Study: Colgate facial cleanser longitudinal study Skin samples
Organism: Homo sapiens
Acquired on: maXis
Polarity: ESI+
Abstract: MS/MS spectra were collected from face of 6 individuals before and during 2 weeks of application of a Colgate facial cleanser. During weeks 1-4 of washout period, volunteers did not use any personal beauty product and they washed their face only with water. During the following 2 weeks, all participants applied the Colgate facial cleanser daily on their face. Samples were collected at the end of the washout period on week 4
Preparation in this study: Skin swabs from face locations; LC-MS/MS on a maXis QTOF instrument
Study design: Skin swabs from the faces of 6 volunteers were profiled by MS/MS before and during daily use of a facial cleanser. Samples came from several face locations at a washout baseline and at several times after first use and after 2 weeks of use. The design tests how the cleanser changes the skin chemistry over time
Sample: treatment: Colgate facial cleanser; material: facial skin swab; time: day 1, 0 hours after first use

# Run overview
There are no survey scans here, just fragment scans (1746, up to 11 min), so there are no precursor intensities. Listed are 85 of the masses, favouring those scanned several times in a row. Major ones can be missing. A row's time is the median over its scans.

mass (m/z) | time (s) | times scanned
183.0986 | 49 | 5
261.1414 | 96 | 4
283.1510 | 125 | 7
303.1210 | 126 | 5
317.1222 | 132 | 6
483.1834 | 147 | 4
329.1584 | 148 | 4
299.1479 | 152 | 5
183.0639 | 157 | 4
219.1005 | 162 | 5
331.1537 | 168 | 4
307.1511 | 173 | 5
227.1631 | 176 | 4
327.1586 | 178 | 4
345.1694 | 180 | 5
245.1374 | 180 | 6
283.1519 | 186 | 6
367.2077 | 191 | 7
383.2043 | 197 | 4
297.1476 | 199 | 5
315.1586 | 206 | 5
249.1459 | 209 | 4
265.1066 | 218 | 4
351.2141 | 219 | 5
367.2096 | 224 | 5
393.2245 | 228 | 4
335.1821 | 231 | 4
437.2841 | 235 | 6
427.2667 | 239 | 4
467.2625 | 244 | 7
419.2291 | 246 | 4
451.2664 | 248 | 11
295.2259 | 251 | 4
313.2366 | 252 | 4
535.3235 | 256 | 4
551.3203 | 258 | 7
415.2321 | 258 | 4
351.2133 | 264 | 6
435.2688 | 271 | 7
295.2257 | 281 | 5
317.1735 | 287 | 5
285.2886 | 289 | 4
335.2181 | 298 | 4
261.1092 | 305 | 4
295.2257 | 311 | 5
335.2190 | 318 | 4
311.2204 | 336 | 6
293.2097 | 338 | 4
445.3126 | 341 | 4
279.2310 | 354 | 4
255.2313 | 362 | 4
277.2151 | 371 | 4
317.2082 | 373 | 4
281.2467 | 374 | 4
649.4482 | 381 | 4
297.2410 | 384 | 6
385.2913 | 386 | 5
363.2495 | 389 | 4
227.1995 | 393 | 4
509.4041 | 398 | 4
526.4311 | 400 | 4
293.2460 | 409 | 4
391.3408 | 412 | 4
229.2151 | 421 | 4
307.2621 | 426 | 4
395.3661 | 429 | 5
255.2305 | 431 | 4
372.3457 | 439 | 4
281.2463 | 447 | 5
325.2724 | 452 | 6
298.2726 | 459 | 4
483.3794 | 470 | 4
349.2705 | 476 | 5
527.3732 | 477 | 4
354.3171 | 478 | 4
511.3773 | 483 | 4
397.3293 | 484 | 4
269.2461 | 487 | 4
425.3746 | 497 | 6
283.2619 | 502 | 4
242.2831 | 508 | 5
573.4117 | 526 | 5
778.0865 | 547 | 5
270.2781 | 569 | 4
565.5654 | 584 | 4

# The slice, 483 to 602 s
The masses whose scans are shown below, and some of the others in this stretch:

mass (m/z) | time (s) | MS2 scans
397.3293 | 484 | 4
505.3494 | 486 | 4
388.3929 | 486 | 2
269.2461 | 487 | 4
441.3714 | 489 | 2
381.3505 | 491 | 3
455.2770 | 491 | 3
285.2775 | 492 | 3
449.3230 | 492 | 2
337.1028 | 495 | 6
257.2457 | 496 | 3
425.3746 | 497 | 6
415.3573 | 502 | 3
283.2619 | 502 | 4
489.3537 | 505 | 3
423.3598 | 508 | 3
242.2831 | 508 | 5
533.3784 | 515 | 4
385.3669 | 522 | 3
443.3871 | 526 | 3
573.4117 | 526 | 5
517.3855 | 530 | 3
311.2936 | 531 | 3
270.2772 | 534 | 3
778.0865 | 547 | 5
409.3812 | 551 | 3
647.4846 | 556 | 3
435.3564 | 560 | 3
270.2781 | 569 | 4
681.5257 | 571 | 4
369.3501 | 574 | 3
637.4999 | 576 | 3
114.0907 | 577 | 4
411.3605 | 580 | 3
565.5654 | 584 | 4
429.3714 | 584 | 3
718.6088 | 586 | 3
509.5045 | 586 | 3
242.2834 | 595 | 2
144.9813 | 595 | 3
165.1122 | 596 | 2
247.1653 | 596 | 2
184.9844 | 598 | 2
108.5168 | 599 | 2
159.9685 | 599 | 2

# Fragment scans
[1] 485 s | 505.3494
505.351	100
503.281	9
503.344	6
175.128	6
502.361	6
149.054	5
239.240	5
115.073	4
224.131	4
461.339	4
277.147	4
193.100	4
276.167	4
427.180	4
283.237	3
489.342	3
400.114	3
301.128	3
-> Tentative composition C30H49O6+. This scan alone may not settle the call.

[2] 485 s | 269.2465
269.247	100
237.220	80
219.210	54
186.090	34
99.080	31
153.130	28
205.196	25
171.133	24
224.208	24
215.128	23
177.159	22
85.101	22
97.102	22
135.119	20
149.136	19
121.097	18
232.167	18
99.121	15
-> Likely formula C17H32O2 ([M+H]+, ion C17H33O2+).

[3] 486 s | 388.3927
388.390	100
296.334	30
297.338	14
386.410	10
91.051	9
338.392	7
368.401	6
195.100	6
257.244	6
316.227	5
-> Composition C27H50N+; not identified further.

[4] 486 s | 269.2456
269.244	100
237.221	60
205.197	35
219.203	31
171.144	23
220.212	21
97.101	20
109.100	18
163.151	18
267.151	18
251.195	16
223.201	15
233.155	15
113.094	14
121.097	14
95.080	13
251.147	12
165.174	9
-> Mass differences fit CH4O to 237.221. By mass alone: 97.101 C7H13+.

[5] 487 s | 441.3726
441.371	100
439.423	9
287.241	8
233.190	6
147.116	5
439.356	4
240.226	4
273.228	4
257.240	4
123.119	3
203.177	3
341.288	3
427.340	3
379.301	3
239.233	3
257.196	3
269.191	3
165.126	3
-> Tentative composition C30H49O2+.

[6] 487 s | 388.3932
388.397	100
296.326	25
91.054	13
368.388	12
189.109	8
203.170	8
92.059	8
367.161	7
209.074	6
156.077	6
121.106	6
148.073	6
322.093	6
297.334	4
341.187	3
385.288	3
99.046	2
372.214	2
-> Mass differences fit HF to 368.388. By mass alone: 91.054 C7H7+. Possible markers: 91.054 (benzyl or tropylium).

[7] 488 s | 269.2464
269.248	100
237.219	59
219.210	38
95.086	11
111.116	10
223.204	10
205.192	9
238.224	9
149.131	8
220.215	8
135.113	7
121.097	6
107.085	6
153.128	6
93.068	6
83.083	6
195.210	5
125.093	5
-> Composition C17H33O2+; not identified further. Estimated probability 1.00. Class: Fatty Acyls.
Peak assignments: 269.248 = precursor | 237.219 = C16H29O+ (CH4O lost) | 223.204 = C15H27O+ (C2H6O lost) | 219.210 = C16H27+ | 195.210 = C14H27+ (C3H6O2 lost) | 153.128 = C10H17O+ | 111.116 = C8H15+ | 107.085 = C8H11+ | 95.086 = C7H11+

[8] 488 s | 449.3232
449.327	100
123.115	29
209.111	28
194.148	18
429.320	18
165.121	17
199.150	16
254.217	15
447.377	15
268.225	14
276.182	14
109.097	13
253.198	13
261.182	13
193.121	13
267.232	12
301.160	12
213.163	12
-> Tentative composition C25H46NaO5+. This ion alone may not settle the call.

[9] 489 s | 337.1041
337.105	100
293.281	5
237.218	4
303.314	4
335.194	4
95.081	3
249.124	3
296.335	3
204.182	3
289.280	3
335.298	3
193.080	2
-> Tentative composition C18H18NaO5+.

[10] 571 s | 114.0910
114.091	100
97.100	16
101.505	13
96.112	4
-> Tentative composition C6H12NO+.

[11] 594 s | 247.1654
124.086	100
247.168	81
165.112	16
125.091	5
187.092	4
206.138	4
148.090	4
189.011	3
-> Tentative composition C12H19N6+. Estimated probability 0.74.
Peak assignments: 247.168 = precursor | 206.138 = C10H16N5+ (C2H3N lost) | 165.112 = C8H13N4+ (C4H6N2 lost) | 124.086 = C6H10N3+

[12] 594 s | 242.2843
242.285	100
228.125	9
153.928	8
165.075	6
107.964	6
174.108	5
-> Composition C16H36N+; not identified further.

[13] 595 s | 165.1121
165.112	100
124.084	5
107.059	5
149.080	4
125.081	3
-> Tentative composition C8H13N4+. This scan alone may not settle the call.

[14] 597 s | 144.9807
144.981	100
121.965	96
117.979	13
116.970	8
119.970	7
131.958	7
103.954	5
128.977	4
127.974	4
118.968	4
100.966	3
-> Likely inorganic or metal-containing ion. Estimated probability 0.80.

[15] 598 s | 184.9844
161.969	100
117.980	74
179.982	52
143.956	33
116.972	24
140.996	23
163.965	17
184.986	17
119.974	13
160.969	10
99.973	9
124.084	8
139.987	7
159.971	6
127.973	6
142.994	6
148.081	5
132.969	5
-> Likely inorganic or metal-containing ion. Estimated probability 0.80.

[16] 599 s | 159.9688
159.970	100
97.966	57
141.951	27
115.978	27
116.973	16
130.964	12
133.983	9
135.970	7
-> Likely inorganic or metal-containing ion. Estimated probability 0.80.

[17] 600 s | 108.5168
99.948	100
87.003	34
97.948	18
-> Likely inorganic or metal-containing ion. This scan alone may not settle the call. Estimated probability 0.73.

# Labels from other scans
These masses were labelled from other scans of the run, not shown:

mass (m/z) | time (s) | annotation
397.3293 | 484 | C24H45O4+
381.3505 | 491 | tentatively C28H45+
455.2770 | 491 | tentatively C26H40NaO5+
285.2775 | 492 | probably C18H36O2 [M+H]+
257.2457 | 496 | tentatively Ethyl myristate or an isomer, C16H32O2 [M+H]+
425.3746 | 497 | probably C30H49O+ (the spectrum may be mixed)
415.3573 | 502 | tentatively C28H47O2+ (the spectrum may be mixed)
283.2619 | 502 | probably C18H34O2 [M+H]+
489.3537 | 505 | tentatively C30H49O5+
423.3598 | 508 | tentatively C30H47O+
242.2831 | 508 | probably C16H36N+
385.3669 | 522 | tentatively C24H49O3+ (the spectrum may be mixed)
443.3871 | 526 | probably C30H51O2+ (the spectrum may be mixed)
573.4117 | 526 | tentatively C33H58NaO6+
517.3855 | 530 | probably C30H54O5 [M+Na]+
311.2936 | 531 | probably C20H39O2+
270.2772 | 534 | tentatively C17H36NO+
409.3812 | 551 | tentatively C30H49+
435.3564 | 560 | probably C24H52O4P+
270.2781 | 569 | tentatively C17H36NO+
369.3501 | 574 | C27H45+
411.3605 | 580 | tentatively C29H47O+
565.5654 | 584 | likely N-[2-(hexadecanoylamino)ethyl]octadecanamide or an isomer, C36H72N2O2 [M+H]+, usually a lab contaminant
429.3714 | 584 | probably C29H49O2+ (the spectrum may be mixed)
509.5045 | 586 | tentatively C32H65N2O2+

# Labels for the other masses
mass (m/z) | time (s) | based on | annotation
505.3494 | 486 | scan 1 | tentatively C30H49O6+
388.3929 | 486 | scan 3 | probably C27H50N+
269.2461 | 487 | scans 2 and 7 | probably C17H32O2 [M+H]+
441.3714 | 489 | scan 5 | tentatively C30H49O2+
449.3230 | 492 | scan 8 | tentatively C25H46NaO5+
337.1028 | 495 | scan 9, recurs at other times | tentatively C18H18NaO5+ (perhaps background, or a peak's tail)
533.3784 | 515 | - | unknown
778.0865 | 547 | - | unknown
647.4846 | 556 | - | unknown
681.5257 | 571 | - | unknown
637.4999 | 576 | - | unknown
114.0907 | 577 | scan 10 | tentatively C6H12NO+
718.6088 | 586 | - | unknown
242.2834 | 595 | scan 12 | probably C16H36N+
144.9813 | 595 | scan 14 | probably an inorganic or metal-containing ion
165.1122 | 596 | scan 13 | tentatively C8H13N4+
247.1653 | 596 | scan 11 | tentatively C12H19N6+
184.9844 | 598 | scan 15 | probably an inorganic or metal-containing ion
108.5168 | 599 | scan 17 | probably an inorganic or metal-containing ion
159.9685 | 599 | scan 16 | probably an inorganic or metal-containing ion